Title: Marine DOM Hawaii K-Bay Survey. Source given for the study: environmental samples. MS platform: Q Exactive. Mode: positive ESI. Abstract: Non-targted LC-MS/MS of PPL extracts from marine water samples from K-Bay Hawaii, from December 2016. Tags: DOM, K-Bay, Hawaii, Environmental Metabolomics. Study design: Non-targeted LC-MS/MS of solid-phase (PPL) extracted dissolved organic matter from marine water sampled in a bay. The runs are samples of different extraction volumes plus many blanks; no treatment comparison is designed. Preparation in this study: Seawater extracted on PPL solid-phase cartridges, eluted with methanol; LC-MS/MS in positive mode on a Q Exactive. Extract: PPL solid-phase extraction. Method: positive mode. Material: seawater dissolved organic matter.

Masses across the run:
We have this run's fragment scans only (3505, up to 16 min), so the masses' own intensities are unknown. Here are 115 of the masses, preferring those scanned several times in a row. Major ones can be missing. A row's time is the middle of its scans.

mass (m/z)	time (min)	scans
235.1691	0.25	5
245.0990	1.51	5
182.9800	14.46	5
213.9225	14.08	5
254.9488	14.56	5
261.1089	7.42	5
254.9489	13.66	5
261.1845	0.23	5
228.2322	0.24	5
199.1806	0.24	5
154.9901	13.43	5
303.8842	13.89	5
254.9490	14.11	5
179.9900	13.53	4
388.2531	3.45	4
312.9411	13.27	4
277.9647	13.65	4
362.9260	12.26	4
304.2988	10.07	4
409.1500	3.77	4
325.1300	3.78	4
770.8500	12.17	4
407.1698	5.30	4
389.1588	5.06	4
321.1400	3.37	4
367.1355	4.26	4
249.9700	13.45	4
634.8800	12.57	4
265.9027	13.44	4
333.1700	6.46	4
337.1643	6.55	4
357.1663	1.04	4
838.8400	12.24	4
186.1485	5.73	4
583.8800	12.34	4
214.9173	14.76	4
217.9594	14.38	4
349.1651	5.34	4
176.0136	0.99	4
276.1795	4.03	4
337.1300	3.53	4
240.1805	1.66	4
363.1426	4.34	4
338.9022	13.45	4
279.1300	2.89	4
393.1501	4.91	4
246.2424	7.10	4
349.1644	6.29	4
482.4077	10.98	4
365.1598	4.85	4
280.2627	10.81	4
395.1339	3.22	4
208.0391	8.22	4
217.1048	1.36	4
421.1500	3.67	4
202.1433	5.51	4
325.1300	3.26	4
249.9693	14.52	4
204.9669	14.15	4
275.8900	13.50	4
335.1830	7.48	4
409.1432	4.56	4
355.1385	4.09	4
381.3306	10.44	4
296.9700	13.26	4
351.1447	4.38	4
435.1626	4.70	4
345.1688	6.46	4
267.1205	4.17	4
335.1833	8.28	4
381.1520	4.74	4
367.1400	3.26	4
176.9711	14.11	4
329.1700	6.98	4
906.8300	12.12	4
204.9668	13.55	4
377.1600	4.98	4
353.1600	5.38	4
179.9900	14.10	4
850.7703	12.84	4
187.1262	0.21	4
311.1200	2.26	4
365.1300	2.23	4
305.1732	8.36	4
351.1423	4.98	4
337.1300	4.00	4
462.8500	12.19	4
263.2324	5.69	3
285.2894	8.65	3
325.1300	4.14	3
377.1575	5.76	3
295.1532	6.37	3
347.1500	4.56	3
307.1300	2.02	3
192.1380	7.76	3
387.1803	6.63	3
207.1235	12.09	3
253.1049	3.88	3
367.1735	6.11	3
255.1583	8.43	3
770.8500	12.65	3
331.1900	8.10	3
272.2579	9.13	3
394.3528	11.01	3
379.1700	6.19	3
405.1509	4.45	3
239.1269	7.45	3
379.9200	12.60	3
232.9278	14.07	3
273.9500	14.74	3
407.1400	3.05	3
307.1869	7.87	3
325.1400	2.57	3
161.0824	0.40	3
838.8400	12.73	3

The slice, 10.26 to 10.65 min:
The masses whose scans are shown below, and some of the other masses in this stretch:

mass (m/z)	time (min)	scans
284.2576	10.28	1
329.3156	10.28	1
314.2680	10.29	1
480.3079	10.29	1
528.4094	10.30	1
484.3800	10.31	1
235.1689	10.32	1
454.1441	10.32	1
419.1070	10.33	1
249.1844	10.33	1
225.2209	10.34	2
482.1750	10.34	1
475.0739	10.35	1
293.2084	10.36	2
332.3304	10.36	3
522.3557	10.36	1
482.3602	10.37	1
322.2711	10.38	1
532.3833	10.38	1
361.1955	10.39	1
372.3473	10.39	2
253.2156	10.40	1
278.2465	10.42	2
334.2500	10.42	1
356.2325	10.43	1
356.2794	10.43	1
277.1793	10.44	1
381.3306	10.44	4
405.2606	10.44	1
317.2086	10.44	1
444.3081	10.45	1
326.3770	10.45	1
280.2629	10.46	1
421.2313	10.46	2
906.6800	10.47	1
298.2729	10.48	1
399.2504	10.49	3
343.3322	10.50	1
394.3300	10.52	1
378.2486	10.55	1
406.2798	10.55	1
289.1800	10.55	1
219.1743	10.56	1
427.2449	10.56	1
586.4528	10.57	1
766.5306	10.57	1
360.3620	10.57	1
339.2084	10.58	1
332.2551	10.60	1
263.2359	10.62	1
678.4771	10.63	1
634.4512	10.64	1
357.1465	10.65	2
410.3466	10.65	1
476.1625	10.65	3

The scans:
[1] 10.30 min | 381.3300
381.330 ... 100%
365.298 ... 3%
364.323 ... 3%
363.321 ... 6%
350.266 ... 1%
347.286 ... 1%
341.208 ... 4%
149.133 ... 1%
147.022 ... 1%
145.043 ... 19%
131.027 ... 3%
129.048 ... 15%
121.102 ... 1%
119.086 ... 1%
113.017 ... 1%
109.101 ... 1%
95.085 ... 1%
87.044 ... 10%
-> Losses from the precursor: H2O to 363.321. Small ions: 109.101 C8H13+, 95.085 C7H11+, 87.044 C4H7O2+. No formula scored well. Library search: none.

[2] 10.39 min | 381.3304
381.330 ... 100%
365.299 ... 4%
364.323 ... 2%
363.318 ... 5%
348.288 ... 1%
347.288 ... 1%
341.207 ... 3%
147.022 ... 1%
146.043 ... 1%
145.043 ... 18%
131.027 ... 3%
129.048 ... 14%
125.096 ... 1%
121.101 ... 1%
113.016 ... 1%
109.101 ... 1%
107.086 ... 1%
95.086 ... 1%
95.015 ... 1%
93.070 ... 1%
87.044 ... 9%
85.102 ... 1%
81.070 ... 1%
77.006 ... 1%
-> Losses from the precursor: H2O to 363.318. Small ions: 95.086 C7H11+, 87.044 C4H7O2+. No formula scored well. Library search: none.

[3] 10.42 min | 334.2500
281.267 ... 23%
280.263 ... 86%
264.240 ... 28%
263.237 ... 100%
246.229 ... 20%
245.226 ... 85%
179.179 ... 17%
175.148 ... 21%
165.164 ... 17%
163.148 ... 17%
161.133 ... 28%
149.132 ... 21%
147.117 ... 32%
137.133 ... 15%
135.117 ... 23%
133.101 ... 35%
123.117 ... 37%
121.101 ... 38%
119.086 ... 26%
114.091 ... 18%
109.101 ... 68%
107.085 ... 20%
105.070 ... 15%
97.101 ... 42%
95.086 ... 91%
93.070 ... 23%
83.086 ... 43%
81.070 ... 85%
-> Small ions: 165.164 C12H21+, 163.148 C12H19+, 161.133 C12H17+, 149.132 C11H17+, 147.117 C11H15+, 137.133 C10H17+, 135.117 C10H15+, 133.101 C10H13+, 123.117 C9H15+, 121.101 C9H13+, 119.086 C9H11+, 109.101 C8H13+, 107.085 C8H11+, 105.070 C8H9+, 97.101 C7H13+, 95.086 C7H11+, 93.070 C7H9+, 83.086 C6H11+, 81.070 C6H9+. No formula scored well. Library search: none.

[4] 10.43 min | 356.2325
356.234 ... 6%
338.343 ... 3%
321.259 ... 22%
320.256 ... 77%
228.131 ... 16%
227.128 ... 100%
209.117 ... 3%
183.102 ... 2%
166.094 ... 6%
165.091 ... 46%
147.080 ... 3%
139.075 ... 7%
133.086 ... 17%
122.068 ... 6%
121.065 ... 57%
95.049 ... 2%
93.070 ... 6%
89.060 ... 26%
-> Losses from the precursor: HCl to 320.256. Small ions: 93.070 C7H9+, 89.060 C4H9O2+. Often a marker: 89.060 (polyethylene glycol unit); isomers are possible. No formula scored well. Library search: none.

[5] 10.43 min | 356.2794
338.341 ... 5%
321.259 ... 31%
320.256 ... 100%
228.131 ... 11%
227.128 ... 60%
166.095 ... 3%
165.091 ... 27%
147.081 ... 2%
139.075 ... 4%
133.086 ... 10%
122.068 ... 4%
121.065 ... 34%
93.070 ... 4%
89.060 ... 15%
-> Composition C20H38NO4+; not identified further.

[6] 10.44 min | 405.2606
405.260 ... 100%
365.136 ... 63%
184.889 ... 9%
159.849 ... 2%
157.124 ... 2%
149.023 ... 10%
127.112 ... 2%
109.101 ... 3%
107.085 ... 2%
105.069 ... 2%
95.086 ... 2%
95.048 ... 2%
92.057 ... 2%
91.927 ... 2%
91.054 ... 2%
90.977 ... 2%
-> Best ion formula, uncertain: C22H38NaO5+. This scan alone may not settle the call.

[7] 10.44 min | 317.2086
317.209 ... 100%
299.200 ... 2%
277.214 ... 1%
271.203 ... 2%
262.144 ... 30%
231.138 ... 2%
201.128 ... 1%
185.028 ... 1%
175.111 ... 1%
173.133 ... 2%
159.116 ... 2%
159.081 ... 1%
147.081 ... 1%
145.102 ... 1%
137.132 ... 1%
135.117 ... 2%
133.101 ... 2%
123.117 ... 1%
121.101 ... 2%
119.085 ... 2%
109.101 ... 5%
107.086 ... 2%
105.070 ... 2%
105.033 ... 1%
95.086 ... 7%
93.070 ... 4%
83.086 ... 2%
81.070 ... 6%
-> Ion C18H30NaO3+, likely [M+Na]+ of C18H30O3; structure open.

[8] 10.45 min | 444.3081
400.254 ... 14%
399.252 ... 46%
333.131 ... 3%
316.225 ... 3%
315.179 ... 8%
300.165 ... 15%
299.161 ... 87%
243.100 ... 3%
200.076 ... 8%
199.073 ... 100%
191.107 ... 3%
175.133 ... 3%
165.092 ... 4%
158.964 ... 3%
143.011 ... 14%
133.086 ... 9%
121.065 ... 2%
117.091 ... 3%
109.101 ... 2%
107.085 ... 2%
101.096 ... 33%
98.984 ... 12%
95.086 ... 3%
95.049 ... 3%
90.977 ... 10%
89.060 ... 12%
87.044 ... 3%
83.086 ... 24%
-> Ion C20H47NO7P+, likely [M+NH4]+ of C20H43O7P; structure open.
Assigned peaks:
  83.086 = C6H11+
  89.060 = C4H9O2+
  98.984 = H4O4P+
  101.096 = C6H13O+
  133.086 = C6H13O3+
  143.011 = C2H8O5P+
  199.073 = C6H16O5P+
  299.161 = C12H28O6P+
  399.252 = C18H40O7P+
Ranked candidates for C20H43O7P [M+NH4]+:
  CCCCCCOCCOP(=O)(OCCOCCCC)OCCOCCCC (in silico): 0.10
  not listed: 0.90

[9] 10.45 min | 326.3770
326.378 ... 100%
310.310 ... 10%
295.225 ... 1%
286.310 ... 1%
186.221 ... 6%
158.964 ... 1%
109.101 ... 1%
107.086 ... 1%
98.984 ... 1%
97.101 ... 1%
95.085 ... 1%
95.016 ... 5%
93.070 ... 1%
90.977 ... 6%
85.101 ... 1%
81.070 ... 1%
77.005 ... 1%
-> Best ion formula, uncertain: C22H48N+. The call may need more than this one scan.

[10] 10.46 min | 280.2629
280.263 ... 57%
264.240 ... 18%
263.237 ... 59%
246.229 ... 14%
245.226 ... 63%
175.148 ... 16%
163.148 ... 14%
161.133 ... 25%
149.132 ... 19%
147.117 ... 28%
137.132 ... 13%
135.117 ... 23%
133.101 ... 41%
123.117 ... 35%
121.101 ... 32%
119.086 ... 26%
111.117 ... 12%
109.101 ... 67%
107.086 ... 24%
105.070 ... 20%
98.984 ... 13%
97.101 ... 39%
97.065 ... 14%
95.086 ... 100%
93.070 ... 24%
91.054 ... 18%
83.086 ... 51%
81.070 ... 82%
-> Probably FA 18:2 amide, C18H33NO, as [M+H]+.
Assigned peaks:
  81.070 = C6H9+
  83.086 = C6H11+
  91.054 = C7H7+
  93.070 = C7H9+
  95.086 = C7H11+
  97.065 = C6H9O+
  97.101 = C7H13+
  105.070 = C8H9+
  107.086 = C8H11+
  109.101 = C8H13+
  111.117 = C8H15+
  119.086 = C9H11+
  121.101 = C9H13+
  123.117 = C9H15+
  133.101 = C10H13+
  135.117 = C10H15+
  137.132 = C10H17+
  147.117 = C11H15+
  149.132 = C11H17+
  163.148 = C12H19+
  245.226 = C18H29+
  263.237 = C18H31O+
  280.263 = C18H34NO+ precursor

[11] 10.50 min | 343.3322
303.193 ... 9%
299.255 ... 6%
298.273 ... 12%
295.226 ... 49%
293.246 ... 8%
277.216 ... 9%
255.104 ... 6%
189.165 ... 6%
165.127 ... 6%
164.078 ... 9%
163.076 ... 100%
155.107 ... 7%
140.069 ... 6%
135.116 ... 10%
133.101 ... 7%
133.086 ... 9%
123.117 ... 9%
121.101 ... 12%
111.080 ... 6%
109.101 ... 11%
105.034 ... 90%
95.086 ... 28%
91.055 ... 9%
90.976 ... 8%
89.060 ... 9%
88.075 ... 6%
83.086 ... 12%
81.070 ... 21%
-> Losses from the precursor: C2H7N to 298.273. Small ions: 133.101 C10H13+, 123.117 C9H15+, 121.101 C9H13+, 109.101 C8H13+, 95.086 C7H11+, 91.055 C7H7+, 89.060 C4H9O2+, 88.075 C4H10NO+, 83.086 C6H11+, 81.070 C6H9+. No formula scored well. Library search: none.

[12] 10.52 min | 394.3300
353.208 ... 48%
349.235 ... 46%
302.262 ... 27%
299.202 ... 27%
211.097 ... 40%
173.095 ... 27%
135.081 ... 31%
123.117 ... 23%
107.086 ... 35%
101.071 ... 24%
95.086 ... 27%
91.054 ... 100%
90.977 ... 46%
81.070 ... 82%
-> Small ions: 123.117 C9H15+, 107.086 C8H11+, 101.071 C4H9N2O+, 95.086 C7H11+, 91.054 C7H7+, 81.070 C6H9+. Often a marker: 91.054 (benzyl or tropylium); isomers are possible. No formula scored well. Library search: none.

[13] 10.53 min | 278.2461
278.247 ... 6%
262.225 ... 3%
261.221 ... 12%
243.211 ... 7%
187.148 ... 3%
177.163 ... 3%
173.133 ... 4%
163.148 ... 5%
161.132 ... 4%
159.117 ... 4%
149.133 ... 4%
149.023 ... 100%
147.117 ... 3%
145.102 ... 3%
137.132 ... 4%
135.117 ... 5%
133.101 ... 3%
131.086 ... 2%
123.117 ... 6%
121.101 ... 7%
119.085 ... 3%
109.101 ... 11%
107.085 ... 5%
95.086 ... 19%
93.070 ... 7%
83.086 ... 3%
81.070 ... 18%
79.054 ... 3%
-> Best ion formula, uncertain: C18H32NO+. Some main peaks are unassigned, so the spectrum may be mixed.

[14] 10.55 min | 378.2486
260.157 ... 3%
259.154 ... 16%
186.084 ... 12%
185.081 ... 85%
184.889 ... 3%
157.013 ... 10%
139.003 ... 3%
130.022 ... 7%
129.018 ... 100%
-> [M+NH4]+ of C18H32O7, probably Tributyl citrate, CCCCOC(=O)CC(O)(CC(=O)OCCCC)C(=O)OCCCC.
Assigned peaks:
  129.018 = C5H5O4+
  157.013 = C6H5O5+
  185.081 = C9H13O4+
  259.154 = C13H23O5+
Ranked candidates for C18H32O7 [M+NH4]+:
  Tributyl citrate, CCCCOC(=O)CC(O)(CC(=O)OCCCC)C(=O)OCCCC: 0.71
  tris(2-methylpropyl) 2-hydroxypropane-1,2,3-tricarboxylate, CC(C)COC(=O)CC(O)(CC(=O)OCC(C)C)C(=O)OCC(C)C: 0.05
  dibutyl 2-(1-butylperoxyethenyl)-2-hydroxybutanedioate, C=C(OOCCCC)C(O)(CC(=O)OCCCC)C(=O)OCCCC: 0.03
  not listed: 0.21

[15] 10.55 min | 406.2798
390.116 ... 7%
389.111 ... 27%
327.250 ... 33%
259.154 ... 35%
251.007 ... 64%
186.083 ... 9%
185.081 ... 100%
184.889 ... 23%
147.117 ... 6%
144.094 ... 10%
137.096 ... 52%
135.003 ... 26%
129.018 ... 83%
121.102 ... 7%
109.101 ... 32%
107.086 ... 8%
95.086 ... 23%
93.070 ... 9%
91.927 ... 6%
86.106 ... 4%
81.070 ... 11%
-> Ion C20H40NO7+, likely [M+NH4]+ of C20H36O7; structure open.
Assigned peaks:
  81.070 = C6H9+
  93.070 = C7H9+
  95.086 = C7H11+
  107.086 = C8H11+
  109.101 = C8H13+
  121.102 = C9H13+
  129.018 = C5H5O4+
  137.096 = C9H13O+
  144.094 = C11H12+•
  147.117 = C11H15+
  185.081 = C9H13O4+
  259.154 = C13H23O5+
Ranked candidates for C20H36O7 [M+NH4]+:
  CCCCCCOC(=O)CC(O)(CC(=O)OCCCC)C(=O)OCCCC (in silico): 0.12
  CCCCCCOC(=O)C(O)(CC(=O)OCCCC)CC(=O)OCCCC: 0.07
  not listed: 0.81

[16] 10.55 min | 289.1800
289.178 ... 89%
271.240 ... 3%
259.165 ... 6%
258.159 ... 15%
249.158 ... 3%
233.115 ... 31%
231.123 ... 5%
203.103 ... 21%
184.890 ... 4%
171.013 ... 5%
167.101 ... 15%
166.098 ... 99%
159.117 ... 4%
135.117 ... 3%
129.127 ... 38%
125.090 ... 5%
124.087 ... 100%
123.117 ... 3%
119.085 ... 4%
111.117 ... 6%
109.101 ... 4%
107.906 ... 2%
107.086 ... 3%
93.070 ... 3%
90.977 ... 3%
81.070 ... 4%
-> Best ion formula, uncertain: C18H25O3+. The call may need more than this one scan.

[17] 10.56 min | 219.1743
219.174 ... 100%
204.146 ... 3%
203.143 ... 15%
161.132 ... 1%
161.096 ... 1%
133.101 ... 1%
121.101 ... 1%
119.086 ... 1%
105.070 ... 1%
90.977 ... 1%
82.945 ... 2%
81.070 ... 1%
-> Ion C15H23O+, likely [M+H]+ of C15H22O; structure open.
Assigned peaks:
  81.070 = C6H9+
  105.070 = C8H9+
  119.086 = C9H11+
  121.101 = C9H13+
  133.101 = C10H13+
  161.096 = C11H13O+
  161.132 = C12H17+
  203.143 = C14H19O+
  219.174 = C15H23O+ precursor

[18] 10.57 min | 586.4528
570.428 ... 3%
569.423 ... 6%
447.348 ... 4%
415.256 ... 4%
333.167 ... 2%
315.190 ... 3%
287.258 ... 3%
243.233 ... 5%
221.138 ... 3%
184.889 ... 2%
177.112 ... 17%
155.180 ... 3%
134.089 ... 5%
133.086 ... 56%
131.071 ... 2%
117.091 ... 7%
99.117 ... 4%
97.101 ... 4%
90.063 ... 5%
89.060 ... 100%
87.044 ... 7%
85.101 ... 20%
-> Tentatively CCCCCCCCCCCOCCOCCOCCOCCOCCOCCOCCOCCOCCO or a related isomer (C29H60O10, [M+NH4]+).
Assigned peaks:
  85.101 = C6H13+
  87.044 = C4H7O2+
  89.060 = C4H9O2+
  99.117 = C7H15+
  117.091 = C6H13O2+
  133.086 = C6H13O3+
  177.112 = C8H17O4+
  243.233 = C15H31O2+
  415.256 = C18H39O10+
  569.423 = C29H61O10+

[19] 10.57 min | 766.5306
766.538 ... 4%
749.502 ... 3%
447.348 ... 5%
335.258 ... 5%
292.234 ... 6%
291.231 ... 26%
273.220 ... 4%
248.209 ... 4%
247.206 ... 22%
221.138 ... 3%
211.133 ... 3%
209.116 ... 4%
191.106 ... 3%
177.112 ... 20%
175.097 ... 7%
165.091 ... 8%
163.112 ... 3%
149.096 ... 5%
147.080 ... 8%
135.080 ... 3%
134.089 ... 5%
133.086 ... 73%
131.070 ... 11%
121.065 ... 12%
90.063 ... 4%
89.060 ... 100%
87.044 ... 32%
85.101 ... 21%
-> Tentatively CCCCCCCCCc1ccc(OCCOCCOCCOCCOCCOCCOCCOCCOCCOCCOCCOCCO)cc1 or a related isomer (C39H72O13, [M+NH4]+).
Assigned peaks:
  85.101 = C6H13+
  87.044 = C4H7O2+
  89.060 = C4H9O2+
  121.065 = C8H9O+
  131.070 = C6H11O3+
  133.086 = C6H13O3+
  147.080 = C10H11O+
  149.096 = C10H13O+
  165.091 = C10H13O2+
  175.097 = C8H15O4+
  177.112 = C8H17O4+
  209.116 = C12H17O3+
  247.206 = C17H27O+
  291.231 = C19H31O2+
  335.258 = C21H35O3+
  766.538 = C39H76NO13+ precursor
Ranked candidates for C39H72O13 [M+NH4]+:
  CCCCCCCCCc1ccc(OCCOCCOCCOCCOCCOCCOCCOCCOCCOCCOCCOCCO)cc1: 0.33
  CCCCCCC(C)(C)c1ccc(OCCOCCOCCOCCOCCOCCOCCOCCOCCOCCOCCOCCO)cc1: 0.04
  not listed: 0.63

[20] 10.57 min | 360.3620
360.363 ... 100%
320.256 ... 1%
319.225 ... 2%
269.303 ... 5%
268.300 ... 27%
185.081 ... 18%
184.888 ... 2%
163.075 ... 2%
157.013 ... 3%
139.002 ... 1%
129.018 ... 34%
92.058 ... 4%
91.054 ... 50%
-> [M]+ of C25H46N; probably Cetalkonium, CCCCCCCCCCCCCCCC[N+](C)(C)Cc1ccccc1 or a near isomer. Likely class: Benzene and substituted derivatives.
Assigned peaks:
  91.054 = C7H7+
  268.300 = C18H38N+
  360.363 = C25H46N+ precursor

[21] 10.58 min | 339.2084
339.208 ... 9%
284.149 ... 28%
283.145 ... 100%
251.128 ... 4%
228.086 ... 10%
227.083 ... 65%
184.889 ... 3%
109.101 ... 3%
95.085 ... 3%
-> Losses from the precursor: C4H8 to 283.145. Candidate ion formulas, none certain: C20H32ClO2+, score 0.09; C24H28Na+, score 0.08. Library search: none.

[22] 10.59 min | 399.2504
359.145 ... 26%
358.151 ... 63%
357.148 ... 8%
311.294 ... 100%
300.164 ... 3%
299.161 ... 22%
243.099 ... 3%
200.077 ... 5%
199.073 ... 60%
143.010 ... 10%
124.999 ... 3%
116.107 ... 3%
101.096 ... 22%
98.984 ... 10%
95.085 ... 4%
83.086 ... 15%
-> Composition C18H40O7P+; not identified further. Some main peaks are unassigned, so the spectrum may be mixed.

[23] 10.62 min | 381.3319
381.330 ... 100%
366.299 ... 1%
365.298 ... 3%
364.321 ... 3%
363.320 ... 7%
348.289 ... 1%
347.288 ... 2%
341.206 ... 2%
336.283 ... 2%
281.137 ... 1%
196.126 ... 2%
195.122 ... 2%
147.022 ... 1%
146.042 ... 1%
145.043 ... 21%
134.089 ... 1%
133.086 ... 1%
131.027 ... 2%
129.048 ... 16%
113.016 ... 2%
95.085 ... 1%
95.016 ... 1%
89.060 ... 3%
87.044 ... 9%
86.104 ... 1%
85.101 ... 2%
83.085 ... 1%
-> Losses from the precursor: H2O to 363.320. Small ions: 89.060 C4H9O2+, 87.044 C4H7O2+, 85.101 C6H13+. No formula scored well. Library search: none.

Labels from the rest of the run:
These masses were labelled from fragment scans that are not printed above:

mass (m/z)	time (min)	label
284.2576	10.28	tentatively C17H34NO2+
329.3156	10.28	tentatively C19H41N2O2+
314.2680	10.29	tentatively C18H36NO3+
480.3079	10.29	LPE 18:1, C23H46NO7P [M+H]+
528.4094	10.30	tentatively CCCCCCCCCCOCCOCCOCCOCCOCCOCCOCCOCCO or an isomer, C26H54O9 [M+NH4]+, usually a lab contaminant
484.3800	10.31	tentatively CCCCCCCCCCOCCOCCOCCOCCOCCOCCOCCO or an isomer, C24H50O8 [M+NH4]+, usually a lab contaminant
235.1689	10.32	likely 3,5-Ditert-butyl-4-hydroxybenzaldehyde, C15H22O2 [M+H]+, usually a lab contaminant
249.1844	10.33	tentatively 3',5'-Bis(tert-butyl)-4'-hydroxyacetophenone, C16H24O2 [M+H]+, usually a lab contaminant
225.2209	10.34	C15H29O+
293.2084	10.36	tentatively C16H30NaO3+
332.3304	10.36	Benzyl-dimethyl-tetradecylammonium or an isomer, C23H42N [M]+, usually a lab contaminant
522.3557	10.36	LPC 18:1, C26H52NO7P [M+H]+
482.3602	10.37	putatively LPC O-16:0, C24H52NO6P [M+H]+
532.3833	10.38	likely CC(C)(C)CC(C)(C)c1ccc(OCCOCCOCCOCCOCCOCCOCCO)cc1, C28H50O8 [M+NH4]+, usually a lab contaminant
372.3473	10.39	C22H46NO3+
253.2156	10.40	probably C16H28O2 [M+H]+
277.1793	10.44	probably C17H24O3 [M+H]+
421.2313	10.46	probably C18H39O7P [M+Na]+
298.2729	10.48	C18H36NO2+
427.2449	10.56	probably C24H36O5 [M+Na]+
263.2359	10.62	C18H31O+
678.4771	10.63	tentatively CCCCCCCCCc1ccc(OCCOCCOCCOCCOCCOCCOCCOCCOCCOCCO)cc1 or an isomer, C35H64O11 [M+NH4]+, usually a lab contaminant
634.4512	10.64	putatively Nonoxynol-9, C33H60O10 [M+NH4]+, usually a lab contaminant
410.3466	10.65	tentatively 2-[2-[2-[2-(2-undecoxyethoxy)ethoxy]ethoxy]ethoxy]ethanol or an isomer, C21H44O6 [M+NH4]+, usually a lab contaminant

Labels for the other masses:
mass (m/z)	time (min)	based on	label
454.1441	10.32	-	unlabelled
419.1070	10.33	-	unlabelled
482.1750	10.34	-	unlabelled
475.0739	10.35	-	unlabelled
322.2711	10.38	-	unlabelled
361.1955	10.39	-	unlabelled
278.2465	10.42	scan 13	tentatively C18H32NO+ (the spectrum may be mixed)
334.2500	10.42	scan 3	unlabelled
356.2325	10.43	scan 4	unlabelled
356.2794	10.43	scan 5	probably C20H38NO4+
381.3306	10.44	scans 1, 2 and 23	unlabelled
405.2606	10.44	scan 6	tentatively C22H38NaO5+
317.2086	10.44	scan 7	probably C18H30O3 [M+Na]+
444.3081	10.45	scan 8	probably C20H43O7P [M+NH4]+
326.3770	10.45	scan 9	tentatively C22H48N+
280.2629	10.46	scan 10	likely FA 18:2 amide, C18H33NO [M+H]+
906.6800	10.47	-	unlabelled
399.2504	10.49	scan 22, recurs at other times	probably C18H40O7P+ (the spectrum may be mixed) (perhaps background, or a peak's tail)
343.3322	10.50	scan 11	unlabelled
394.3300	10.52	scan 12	unlabelled
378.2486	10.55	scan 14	likely Tributyl citrate, C18H32O7 [M+NH4]+, usually a lab contaminant
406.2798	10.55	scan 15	probably C20H36O7 [M+NH4]+
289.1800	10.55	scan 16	tentatively C18H25O3+
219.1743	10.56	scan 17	probably C15H22O [M+H]+
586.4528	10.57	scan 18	tentatively CCCCCCCCCCCOCCOCCOCCOCCOCCOCCOCCOCCOCCO or an isomer, C29H60O10 [M+NH4]+, usually a lab contaminant
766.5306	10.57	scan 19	tentatively CCCCCCCCCc1ccc(OCCOCCOCCOCCOCCOCCOCCOCCOCCOCCOCCOCCO)cc1 or an isomer, C39H72O13 [M+NH4]+, usually a lab contaminant
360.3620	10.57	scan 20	likely Cetalkonium or an isomer, C25H46N [M]+, usually a lab contaminant
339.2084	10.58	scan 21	unlabelled
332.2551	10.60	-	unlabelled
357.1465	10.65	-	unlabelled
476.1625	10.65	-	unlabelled